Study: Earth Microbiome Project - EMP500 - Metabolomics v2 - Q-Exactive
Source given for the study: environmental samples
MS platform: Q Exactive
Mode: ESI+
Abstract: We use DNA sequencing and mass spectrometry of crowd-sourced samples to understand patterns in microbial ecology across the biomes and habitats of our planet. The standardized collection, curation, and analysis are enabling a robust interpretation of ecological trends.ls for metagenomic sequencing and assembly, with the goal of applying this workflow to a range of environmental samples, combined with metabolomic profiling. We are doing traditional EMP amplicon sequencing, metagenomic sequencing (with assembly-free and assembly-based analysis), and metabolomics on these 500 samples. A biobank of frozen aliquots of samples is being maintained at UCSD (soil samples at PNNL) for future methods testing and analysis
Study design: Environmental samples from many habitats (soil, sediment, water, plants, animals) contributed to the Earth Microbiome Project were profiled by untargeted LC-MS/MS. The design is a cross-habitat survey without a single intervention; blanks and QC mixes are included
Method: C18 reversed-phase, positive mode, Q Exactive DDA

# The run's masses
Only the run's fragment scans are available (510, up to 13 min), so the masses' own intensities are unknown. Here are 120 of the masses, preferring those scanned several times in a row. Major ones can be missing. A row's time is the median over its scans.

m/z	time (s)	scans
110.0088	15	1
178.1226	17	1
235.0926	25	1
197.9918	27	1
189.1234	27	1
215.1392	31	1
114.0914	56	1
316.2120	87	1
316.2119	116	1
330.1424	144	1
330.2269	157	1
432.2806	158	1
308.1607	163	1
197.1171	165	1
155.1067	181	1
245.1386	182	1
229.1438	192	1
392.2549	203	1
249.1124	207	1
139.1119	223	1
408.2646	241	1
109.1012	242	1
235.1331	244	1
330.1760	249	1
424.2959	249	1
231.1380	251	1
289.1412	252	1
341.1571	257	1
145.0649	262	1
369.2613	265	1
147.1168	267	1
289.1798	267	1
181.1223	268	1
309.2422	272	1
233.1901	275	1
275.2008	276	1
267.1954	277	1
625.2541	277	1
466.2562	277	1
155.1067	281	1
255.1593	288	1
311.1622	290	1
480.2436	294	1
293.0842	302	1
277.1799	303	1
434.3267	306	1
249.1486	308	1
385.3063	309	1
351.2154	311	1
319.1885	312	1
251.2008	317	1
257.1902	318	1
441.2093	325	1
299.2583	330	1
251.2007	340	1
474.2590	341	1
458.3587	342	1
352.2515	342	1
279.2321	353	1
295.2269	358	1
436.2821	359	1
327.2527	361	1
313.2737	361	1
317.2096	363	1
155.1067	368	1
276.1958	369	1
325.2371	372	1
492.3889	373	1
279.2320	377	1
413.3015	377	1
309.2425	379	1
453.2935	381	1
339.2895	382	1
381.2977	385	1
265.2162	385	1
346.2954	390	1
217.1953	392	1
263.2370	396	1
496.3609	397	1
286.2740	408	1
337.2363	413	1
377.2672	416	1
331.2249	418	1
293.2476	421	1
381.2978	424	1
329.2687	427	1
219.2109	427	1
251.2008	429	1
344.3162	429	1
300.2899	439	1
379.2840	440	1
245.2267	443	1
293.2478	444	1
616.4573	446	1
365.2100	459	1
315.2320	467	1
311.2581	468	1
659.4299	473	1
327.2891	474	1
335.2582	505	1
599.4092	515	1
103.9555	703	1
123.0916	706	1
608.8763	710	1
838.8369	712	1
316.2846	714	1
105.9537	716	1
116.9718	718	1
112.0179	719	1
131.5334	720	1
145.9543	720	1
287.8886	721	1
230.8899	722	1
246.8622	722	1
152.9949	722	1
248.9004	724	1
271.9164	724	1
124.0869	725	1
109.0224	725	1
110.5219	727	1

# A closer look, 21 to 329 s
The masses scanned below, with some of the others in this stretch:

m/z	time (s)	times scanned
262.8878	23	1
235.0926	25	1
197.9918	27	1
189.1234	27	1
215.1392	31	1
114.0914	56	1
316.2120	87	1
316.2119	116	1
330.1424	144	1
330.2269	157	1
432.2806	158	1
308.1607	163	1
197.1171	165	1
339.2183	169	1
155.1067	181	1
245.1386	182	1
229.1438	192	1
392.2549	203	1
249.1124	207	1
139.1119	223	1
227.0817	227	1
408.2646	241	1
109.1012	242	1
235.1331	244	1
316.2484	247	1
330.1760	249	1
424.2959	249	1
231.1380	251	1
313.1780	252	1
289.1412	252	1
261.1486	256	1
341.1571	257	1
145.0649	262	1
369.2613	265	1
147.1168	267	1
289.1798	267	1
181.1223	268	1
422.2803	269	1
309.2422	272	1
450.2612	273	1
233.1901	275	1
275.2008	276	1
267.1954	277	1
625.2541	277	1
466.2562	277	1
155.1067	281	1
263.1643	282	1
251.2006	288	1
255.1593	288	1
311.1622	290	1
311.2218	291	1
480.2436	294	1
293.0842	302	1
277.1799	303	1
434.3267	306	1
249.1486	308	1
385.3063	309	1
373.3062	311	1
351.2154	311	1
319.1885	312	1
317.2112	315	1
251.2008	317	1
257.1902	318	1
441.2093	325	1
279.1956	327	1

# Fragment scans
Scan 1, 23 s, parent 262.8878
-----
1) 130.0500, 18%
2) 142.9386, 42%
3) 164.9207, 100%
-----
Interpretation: Likely inorganic or metal-containing ion. This scan alone may not settle the call. (p = 0.78)

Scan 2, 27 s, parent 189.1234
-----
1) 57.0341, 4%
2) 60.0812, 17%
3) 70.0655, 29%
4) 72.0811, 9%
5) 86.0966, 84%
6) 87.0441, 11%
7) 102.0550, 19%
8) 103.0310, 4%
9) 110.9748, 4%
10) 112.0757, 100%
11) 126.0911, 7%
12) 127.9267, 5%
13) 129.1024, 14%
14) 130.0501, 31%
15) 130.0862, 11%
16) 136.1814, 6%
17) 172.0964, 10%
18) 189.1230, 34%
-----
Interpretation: C8H17N2O3+; most likely C8H16N2O3 as [M+H]+. No structure assigned. (p = 0.89).
Peak assignments:
57.0341 = C3H5O+
60.0812 = C3H10N+
70.0655 = C4H8N+
72.0811 = C4H10N+
86.0966 = C5H12N+
87.0441 = C4H7O2+
102.0550 = C4H8NO2+
112.0757 = C6H10NO+
126.0911 = C7H12NO+
129.1024 = C6H13N2O+
130.0501 = C5H8NO3+
130.0862 = C6H12NO2+
172.0964 = C8H14NO3+
189.1230 = precursor

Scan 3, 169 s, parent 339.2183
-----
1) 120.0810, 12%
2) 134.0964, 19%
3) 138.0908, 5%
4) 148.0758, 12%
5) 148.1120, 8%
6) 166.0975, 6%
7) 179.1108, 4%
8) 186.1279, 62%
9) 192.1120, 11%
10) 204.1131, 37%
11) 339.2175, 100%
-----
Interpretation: Ranked ion formulas (unconfirmed): C20H27N4O+ 0.75. Top candidate: [M+H]+ of C20H26N4O. If C20H27N4O+: fragments: 204.1131 C11H14N3O+, 186.1279 C13H16N+, 166.0975 C8H12N3O+, 148.1120 C10H14N+, 148.0758 C9H10NO+, 138.0908 C8H12NO+, 134.0964 C9H12N+, 120.0810 C8H10N+.

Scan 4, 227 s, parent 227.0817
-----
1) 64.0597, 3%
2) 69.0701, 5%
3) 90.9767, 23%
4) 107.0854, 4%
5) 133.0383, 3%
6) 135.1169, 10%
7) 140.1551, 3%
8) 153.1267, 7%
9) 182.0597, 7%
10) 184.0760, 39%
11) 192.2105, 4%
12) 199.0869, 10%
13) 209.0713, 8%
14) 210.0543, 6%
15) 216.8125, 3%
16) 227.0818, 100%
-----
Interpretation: Precursor loses H2O to 209.0713, CO to 199.0869, HNCO to 184.0760, CH3NO to 182.0597. Low-mass fragments fit 135.1169 C10H15+, 107.0854 C8H11+, 69.0701 C5H9+.

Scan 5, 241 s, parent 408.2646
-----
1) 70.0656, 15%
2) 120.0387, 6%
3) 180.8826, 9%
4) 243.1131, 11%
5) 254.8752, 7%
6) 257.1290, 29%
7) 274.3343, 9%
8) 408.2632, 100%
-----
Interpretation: Ion formula probably C25H34N3O2+. (p = 0.66).
Peak assignments:
70.0656 = C4H8N+
243.1131 = C14H15N2O2+
257.1290 = C15H17N2O2+
408.2632 = precursor

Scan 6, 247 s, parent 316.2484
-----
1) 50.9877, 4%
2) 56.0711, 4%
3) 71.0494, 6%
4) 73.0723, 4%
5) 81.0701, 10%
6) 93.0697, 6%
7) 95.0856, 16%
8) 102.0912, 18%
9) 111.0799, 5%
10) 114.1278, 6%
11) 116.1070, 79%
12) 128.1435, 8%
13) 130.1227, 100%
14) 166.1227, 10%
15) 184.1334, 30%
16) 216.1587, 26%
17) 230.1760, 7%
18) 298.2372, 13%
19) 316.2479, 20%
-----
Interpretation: Ion formula probably C17H34NO4+. (p = 0.89).
Peak assignments:
71.0494 = C4H7O+
81.0701 = C6H9+
93.0697 = C7H9+
95.0856 = C7H11+
102.0912 = C5H12NO+
111.0799 = C7H11O+
114.1278 = C7H16N+
116.1070 = C6H14NO+
128.1435 = C8H18N+
130.1227 = C7H16NO+
166.1227 = C10H16NO+
184.1334 = C10H18NO2+
216.1587 = C11H22NO3+
230.1760 = C12H24NO3+
298.2372 = C17H32NO3+
316.2479 = precursor

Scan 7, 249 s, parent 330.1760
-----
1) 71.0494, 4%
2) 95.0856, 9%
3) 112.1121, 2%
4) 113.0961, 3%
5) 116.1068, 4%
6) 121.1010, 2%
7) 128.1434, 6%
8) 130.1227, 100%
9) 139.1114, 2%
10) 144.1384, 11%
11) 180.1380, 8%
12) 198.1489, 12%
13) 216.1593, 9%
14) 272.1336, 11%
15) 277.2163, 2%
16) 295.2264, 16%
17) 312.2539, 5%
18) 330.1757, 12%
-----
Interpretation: Ranked ion formulas (unconfirmed): C12H28NO9+ 0.73. If C12H28NO9+: assigned product ions: 272.1336 C9H22NO8+, 216.1593 C11H22NO3+, 198.1489 C11H20NO2+, 180.1380 C11H18NO+, 95.0856 C7H11+, 71.0494 C4H7O+.

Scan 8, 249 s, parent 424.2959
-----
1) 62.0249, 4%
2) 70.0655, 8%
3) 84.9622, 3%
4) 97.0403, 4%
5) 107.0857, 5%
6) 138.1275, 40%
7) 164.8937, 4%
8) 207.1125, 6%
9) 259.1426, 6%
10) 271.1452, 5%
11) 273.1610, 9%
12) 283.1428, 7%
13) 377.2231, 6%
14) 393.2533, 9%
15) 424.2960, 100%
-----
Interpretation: The ion is C26H38N3O2+. (p = 0.99).
Peak assignments:
70.0655 = C4H8N+
97.0403 = C4H5N2O+
107.0857 = C8H11+
138.1275 = C9H16N+
207.1125 = C11H15N2O2+
271.1452 = C16H19N2O2+
393.2533 = C25H33N2O2+
424.2960 = precursor

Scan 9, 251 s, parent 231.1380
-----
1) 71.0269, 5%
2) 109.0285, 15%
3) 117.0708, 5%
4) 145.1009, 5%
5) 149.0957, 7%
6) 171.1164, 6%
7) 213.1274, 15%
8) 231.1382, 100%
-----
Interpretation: The ion is C15H19O2+. (p = 0.99).
Ranked candidates:
tetracyclo[7.6.0.01,12.04,9]pentadec-3-ene-5,10-dione, O=C1CCCC23C(=O)CC4CCCC42CC=C13 as [M+H]+ 11%
Pterosin A, Cc1cc2c(c(C)c1CCO)C(=O)C(C)(CO)C2 as [M+H-H2O]+ 5%
Cc1cc2c(c(C)c1CCO)C(=O)C(C)(C)C2O as [M+H-H2O]+ 4%
none of these 80%
Peak assignments:
109.0285 = C6H5O2+
117.0708 = C9H9+
145.1009 = C11H13+
149.0957 = C10H13O+
171.1164 = C13H15+
213.1274 = C15H17O+
231.1382 = precursor

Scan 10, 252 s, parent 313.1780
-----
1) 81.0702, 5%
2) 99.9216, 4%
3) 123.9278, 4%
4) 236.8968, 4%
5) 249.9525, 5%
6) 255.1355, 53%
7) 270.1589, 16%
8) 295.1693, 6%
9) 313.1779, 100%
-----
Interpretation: The ion is C18H26NaO3+. Another ion of the same compound would help confirm this. (p = 0.90).
Peak assignments:
81.0702 = C6H9+
255.1355 = C15H20NaO2+
270.1589 = C16H23NaO2+•
313.1779 = precursor

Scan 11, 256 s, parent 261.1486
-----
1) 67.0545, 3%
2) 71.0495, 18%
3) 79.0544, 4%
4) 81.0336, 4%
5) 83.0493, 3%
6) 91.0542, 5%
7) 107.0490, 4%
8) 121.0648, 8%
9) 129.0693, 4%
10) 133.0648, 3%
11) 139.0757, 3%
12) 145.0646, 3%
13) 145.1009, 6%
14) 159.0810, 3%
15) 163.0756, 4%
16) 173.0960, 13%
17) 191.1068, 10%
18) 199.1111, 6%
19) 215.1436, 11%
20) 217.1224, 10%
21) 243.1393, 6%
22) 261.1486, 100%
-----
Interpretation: The ion is C16H21O3+. (p = 1.00).
Peak assignments:
67.0545 = C5H7+
71.0495 = C4H7O+
79.0544 = C6H7+
81.0336 = C5H5O+
83.0493 = C5H7O+
91.0542 = C7H7+
107.0490 = C7H7O+
121.0648 = C8H9O+
129.0693 = C10H9+
133.0648 = C9H9O+
139.0757 = C8H11O2+
145.0646 = C10H9O+
145.1009 = C11H13+
159.0810 = C11H11O+
163.0756 = C10H11O2+
173.0960 = C12H13O+
191.1068 = C12H15O2+
199.1111 = C14H15O+
215.1436 = C15H19O+
217.1224 = C14H17O2+
261.1486 = precursor

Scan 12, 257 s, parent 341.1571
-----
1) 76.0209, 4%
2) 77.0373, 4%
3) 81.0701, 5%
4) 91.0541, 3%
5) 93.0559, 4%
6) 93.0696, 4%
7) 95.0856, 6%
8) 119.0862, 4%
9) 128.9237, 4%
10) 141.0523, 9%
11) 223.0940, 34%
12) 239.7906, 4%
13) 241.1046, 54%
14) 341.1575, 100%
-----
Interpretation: C15H26NaO7+; most likely C15H26O7 as [M+Na]+. No structure assigned. (p = 0.94).
Peak assignments:
81.0701 = C6H9+
91.0541 = C7H7+
93.0696 = C7H9+
95.0856 = C7H11+
119.0862 = C9H11+
141.0523 = C5H10NaO3+
223.0940 = C10H16NaO4+
241.1046 = C10H18NaO5+
341.1575 = precursor

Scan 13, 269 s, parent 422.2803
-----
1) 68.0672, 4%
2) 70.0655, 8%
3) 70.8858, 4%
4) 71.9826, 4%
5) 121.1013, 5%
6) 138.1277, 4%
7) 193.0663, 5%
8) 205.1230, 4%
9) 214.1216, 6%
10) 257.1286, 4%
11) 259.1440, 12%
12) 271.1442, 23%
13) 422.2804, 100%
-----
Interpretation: C26H36N3O2+; most likely C26H35N3O2 as [M+H]+. No structure assigned. (p = 0.76).
Peak assignments:
70.0655 = C4H8N+
121.1013 = C9H13+
138.1277 = C9H16N+
205.1230 = C13H17O2+
257.1286 = C15H17N2O2+
259.1440 = C15H19N2O2+
271.1442 = C16H19N2O2+
422.2804 = precursor

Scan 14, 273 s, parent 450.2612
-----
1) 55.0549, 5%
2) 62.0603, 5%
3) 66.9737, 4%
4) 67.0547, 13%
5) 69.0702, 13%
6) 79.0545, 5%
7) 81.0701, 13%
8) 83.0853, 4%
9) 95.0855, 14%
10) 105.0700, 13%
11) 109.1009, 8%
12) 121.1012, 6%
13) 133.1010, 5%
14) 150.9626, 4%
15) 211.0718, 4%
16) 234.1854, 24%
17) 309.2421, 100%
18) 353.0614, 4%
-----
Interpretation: [M+H]+ of LPE 16:2, C21H40NO7P (rule-based lipid annotation).
Peak assignments:
55.0549 = C4H7+
62.0603 = C2H8NO+
67.0547 = C5H7+
69.0702 = C5H9+
79.0545 = C6H7+
81.0701 = C6H9+
83.0853 = C6H11+
95.0855 = C7H11+
105.0700 = C8H9+
109.1009 = C8H13+
121.1012 = C9H13+
133.1010 = C10H13+
234.1854 = C15H24NO+
309.2421 = C19H33O3+

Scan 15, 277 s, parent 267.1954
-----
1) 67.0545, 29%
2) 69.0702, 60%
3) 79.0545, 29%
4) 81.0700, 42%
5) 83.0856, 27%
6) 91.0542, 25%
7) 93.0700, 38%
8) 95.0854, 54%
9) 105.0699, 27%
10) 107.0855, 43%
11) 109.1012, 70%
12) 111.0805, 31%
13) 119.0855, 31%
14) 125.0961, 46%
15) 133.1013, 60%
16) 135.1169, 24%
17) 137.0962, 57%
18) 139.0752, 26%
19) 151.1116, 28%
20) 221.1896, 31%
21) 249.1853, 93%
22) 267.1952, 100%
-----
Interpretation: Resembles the [M+H]+ spectrum of FA 18:3;O (m/z 295.2268); the precursor differs by -C2H4. Likely C16H26O3, observed as [M+H]+. Suggests C2H4 fewer (chain two carbons shorter). The formula is firmer than the structure.
Peak assignments:
67.0545 = C5H7+
69.0702 = C5H9+
79.0545 = C6H7+
81.0700 = C6H9+
83.0856 = C6H11+
91.0542 = C7H7+
93.0700 = C7H9+
95.0854 = C7H11+
105.0699 = C8H9+
107.0855 = C8H11+
109.1012 = C8H13+
111.0805 = C7H11O+
119.0855 = C9H11+
125.0961 = C8H13O+
133.1013 = C10H13+
135.1169 = C10H15+
137.0962 = C9H13O+
151.1116 = C10H15O+
221.1896 = C15H25O+
249.1853 = C16H25O2+
267.1952 = precursor

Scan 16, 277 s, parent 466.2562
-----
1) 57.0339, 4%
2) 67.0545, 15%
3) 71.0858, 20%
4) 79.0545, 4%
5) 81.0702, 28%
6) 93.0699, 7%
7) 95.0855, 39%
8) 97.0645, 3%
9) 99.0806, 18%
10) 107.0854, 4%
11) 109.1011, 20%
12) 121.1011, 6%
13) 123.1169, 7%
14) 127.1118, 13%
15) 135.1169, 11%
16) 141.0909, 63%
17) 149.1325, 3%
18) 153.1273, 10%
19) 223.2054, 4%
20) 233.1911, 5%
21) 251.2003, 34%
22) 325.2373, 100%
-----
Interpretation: The ion is C21H41NO8P+. (p = 0.98). Likely class: Glycerophospholipids.
Peak assignments:
67.0545 = C5H7+
71.0858 = C5H11+
81.0702 = C6H9+
93.0699 = C7H9+
95.0855 = C7H11+
99.0806 = C6H11O+
109.1011 = C8H13+
121.1011 = C9H13+
123.1169 = C9H15+
127.1118 = C8H15O+
135.1169 = C10H15+
141.0909 = C8H13O2+
153.1273 = C10H17O+
233.1911 = C16H25O+
251.2003 = C16H27O2+
325.2373 = C19H33O4+

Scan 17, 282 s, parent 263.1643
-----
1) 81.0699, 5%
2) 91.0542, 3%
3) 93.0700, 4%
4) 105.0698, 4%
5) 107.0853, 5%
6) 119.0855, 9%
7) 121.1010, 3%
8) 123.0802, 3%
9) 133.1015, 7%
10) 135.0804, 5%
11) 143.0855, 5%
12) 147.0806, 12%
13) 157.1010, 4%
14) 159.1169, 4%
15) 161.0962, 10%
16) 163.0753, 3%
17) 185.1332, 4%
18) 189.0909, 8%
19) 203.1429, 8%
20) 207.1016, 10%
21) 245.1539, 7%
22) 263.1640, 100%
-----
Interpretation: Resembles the [M+H-H2O]+ spectrum of artemisinin (CC1CCC2C(C)C(=O)OC3OC4(C)CCC1C32OO4, m/z 265.1434); the precursor differs by +CH2 -O. Ion formula C16H23O3+. Treat the relationship as a lead only.
Peak assignments:
81.0699 = C6H9+
91.0542 = C7H7+
93.0700 = C7H9+
105.0698 = C8H9+
107.0853 = C8H11+
119.0855 = C9H11+
121.1010 = C9H13+
123.0802 = C8H11O+
133.1015 = C10H13+
135.0804 = C9H11O+
143.0855 = C11H11+
147.0806 = C10H11O+
157.1010 = C12H13+
159.1169 = C12H15+
161.0962 = C11H13O+
185.1332 = C14H17+
189.0909 = C12H13O2+
203.1429 = C14H19O+
207.1016 = C12H15O3+
245.1539 = C16H21O2+
263.1640 = precursor

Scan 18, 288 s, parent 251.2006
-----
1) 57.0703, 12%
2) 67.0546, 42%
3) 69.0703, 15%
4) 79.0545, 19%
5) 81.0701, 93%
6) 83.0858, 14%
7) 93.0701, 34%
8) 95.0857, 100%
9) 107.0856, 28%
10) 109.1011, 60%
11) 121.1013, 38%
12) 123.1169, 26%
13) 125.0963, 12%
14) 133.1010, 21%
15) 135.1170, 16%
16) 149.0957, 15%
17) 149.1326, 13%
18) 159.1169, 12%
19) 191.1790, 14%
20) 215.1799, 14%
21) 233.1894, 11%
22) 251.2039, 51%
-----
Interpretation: Tentative: Sclareolide (C16H26O2, [M+H]+), CC1(C)CCCC2(C)C1CCC1(C)OC(=O)CC12, or a close isomer.
Peak assignments:
57.0703 = C4H9+
67.0546 = C5H7+
69.0703 = C5H9+
79.0545 = C6H7+
81.0701 = C6H9+
83.0858 = C6H11+
93.0701 = C7H9+
95.0857 = C7H11+
107.0856 = C8H11+
109.1011 = C8H13+
121.1013 = C9H13+
123.1169 = C9H15+
133.1010 = C10H13+
135.1170 = C10H15+
149.0957 = C10H13O+
149.1326 = C11H17+
191.1790 = C14H23+
215.1799 = C16H23+
233.1894 = C16H25O+

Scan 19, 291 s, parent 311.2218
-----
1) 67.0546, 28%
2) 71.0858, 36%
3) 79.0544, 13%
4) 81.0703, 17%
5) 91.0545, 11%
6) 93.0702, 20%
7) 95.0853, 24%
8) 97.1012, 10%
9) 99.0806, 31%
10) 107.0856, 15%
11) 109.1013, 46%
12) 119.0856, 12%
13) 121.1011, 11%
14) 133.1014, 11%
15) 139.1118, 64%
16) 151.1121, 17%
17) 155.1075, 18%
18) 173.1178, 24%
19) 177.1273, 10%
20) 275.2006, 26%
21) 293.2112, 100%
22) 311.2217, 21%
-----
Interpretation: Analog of FA 18:3;O; mass difference +15.9949, +O. That gives C18H30O4 ([M+H]+). Treat the relationship as a lead only.
Peak assignments:
67.0546 = C5H7+
71.0858 = C5H11+
79.0544 = C6H7+
81.0703 = C6H9+
91.0545 = C7H7+
93.0702 = C7H9+
95.0853 = C7H11+
97.1012 = C7H13+
99.0806 = C6H11O+
107.0856 = C8H11+
109.1013 = C8H13+
119.0856 = C9H11+
121.1011 = C9H13+
133.1014 = C10H13+
139.1118 = C9H15O+
151.1121 = C10H15O+
177.1273 = C12H17O+
293.2112 = C18H29O3+
311.2217 = precursor

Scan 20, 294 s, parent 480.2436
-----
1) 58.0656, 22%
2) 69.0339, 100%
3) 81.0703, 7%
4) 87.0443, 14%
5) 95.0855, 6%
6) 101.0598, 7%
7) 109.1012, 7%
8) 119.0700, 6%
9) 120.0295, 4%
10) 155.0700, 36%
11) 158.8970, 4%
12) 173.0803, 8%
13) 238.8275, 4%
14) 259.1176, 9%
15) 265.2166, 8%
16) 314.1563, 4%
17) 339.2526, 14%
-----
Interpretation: The ion is C21H38NO11+. (p = 0.99). Likely class: Carboxylic acids and derivatives.
Peak assignments:
69.0339 = C4H5O+
81.0703 = C6H9+
87.0443 = C4H7O2+
95.0855 = C7H11+
101.0598 = C5H9O2+
109.1012 = C8H13+
119.0700 = C5H11O3+
155.0700 = C8H11O3+
173.0803 = C8H13O4+
259.1176 = C12H19O6+
265.2166 = C17H29O2+
339.2526 = C20H35O4+

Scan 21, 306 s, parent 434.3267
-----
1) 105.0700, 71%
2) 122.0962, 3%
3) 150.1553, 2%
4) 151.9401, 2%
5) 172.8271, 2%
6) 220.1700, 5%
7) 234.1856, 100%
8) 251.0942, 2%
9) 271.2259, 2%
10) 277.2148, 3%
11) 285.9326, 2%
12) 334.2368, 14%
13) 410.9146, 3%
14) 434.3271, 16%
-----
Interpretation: The ion is C26H44NO4+. This scan alone may not settle the call. (p = 0.90).
Peak assignments:
105.0700 = C8H9+
220.1700 = C14H22NO+
234.1856 = C15H24NO+
434.3271 = precursor

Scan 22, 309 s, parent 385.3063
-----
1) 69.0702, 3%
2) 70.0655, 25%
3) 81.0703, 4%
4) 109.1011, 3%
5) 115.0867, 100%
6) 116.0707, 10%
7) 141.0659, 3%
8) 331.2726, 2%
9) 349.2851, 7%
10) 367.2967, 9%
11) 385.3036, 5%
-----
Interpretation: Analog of FA 16:1 amide of ornithine; mass difference +15.9949, +O. So [M+H]+ of C21H40N2O4. Suggests an extra oxygen (hydroxylated or oxidized form). Treat the relationship as a lead only.
Peak assignments:
69.0702 = C5H9+
70.0655 = C4H8N+
81.0703 = C6H9+
109.1011 = C8H13+
115.0867 = C5H11N2O+
116.0707 = C5H10NO2+
349.2851 = C21H37N2O2+
367.2967 = C21H39N2O3+
385.3036 = precursor

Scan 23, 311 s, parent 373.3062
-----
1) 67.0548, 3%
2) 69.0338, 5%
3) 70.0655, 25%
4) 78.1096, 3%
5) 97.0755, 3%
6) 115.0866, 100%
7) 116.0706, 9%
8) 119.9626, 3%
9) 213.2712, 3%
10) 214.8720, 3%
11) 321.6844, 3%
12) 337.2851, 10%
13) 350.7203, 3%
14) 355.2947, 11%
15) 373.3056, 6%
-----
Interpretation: C20H41N2O4+; most likely C20H40N2O4 as [M+H]+. No structure assigned. (p = 0.98). Likely class: Carboxylic acids and derivatives.
Peak assignments:
69.0338 = C4H5O+
70.0655 = C4H8N+
115.0866 = C5H11N2O+
116.0706 = C5H10NO2+
337.2851 = C20H37N2O2+
355.2947 = C20H39N2O3+
373.3056 = precursor

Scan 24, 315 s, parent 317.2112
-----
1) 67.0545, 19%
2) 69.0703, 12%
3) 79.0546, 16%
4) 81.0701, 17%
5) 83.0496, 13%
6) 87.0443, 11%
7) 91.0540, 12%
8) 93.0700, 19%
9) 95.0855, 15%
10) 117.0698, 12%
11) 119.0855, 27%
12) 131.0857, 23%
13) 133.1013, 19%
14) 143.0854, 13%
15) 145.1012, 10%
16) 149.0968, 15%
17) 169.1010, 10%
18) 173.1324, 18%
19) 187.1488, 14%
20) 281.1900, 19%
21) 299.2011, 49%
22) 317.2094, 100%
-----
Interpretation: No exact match. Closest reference: FA 20:5;O ([M+H-H2O]+ 301.2162), shifted by +15.9949 (+O). Ion formula C20H29O3+. Treat the relationship as a lead only.
Peak assignments:
67.0545 = C5H7+
69.0703 = C5H9+
79.0546 = C6H7+
81.0701 = C6H9+
83.0496 = C5H7O+
91.0540 = C7H7+
93.0700 = C7H9+
95.0855 = C7H11+
117.0698 = C9H9+
119.0855 = C9H11+
131.0857 = C10H11+
133.1013 = C10H13+
143.0854 = C11H11+
145.1012 = C11H13+
149.0968 = C10H13O+
169.1010 = C13H13+
173.1324 = C13H17+
187.1488 = C14H19+
281.1900 = C20H25O+
299.2011 = C20H27O2+
317.2094 = precursor

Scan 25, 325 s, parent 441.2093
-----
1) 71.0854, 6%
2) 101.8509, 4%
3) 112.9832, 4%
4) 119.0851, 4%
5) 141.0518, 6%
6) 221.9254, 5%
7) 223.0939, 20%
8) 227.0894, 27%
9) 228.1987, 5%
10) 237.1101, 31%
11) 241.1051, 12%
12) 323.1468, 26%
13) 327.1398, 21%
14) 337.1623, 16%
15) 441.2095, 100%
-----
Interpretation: C20H34NaO9+; most likely C20H34O9 as [M+Na]+. No structure assigned. (p = 0.96).
Peak assignments:
71.0854 = C5H11+
119.0851 = C9H11+
141.0518 = C5H10NaO3+
223.0939 = C10H16NaO4+
227.0894 = C9H16NaO5+
237.1101 = C11H18NaO4+
241.1051 = C10H18NaO5+
323.1468 = C15H24NaO6+
337.1623 = C16H26NaO6+
441.2095 = precursor

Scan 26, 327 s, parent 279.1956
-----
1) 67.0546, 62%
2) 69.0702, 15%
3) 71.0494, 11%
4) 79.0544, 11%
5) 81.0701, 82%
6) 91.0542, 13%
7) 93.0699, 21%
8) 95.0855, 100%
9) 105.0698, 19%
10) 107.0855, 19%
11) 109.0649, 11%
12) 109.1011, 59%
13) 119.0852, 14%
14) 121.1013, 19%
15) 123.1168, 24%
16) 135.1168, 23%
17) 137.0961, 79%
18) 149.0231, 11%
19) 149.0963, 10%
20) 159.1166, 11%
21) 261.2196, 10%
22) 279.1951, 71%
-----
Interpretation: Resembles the [M+H-H2O]+ spectrum of FA 17:2;O (m/z 265.2162); the precursor differs by +O -H2. Ion formula C17H27O3+. Reads as CH2 oxidized to a carbonyl. The link is tentative.
Peak assignments:
67.0546 = C5H7+
69.0702 = C5H9+
71.0494 = C4H7O+
79.0544 = C6H7+
81.0701 = C6H9+
91.0542 = C7H7+
93.0699 = C7H9+
95.0855 = C7H11+
105.0698 = C8H9+
107.0855 = C8H11+
109.0649 = C7H9O+
109.1011 = C8H13+
119.0852 = C9H11+
121.1013 = C9H13+
123.1168 = C9H15+
135.1168 = C10H15+
137.0961 = C9H13O+
149.0963 = C10H13O+
159.1166 = C12H15+
279.1951 = precursor

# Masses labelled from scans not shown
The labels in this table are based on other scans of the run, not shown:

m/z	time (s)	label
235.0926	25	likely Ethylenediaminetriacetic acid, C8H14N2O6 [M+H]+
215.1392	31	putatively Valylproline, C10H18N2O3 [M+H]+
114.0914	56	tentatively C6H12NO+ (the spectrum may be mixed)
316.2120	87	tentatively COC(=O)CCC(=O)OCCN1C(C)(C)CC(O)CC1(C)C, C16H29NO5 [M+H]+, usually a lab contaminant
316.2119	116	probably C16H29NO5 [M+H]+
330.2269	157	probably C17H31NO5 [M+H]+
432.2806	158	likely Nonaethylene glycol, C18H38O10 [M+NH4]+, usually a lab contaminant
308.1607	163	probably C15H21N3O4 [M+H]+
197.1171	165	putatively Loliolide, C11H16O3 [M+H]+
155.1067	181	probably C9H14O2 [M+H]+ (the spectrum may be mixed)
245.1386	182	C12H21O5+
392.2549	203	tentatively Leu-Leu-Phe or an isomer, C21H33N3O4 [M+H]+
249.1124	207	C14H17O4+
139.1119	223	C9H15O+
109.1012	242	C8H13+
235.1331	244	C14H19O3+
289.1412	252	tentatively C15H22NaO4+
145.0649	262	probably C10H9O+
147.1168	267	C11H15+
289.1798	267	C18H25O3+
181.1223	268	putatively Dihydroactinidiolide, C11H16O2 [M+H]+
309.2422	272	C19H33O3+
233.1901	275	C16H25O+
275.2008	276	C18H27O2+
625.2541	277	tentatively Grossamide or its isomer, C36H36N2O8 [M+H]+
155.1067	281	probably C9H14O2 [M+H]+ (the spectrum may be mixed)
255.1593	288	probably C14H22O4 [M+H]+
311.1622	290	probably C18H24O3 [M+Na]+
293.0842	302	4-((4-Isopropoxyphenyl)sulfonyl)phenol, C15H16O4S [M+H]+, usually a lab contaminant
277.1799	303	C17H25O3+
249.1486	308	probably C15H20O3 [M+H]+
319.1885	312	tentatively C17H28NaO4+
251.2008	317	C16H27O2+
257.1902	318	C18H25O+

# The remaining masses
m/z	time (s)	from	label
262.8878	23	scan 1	probably an inorganic or metal-containing ion
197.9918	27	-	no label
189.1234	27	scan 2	probably C8H16N2O3 [M+H]+
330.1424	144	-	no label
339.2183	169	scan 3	no label
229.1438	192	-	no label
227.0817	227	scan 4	no label
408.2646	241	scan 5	tentatively C25H34N3O2+
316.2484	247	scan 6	tentatively C17H34NO4+
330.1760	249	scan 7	no label
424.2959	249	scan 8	C26H38N3O2+
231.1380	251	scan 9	C15H19O2+
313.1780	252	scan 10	probably C18H26NaO3+
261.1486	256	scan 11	C16H21O3+
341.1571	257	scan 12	probably C15H26O7 [M+Na]+
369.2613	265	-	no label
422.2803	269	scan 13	probably C26H35N3O2 [M+H]+
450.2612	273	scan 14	LPE 16:2, C21H40NO7P [M+H]+
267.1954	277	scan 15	probably C16H26O3 [M+H]+
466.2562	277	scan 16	C21H41NO8P+
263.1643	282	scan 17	C16H23O3+
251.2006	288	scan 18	tentatively Sclareolide or an isomer, C16H26O2 [M+H]+
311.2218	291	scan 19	probably C18H30O4 [M+H]+
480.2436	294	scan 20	C21H38NO11+
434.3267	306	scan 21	probably C26H44NO4+
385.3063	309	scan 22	probably C21H40N2O4 [M+H]+
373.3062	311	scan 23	probably C20H40N2O4 [M+H]+
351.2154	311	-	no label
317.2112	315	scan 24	C20H29O3+
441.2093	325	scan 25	probably C20H34O9 [M+Na]+
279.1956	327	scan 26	C17H27O3+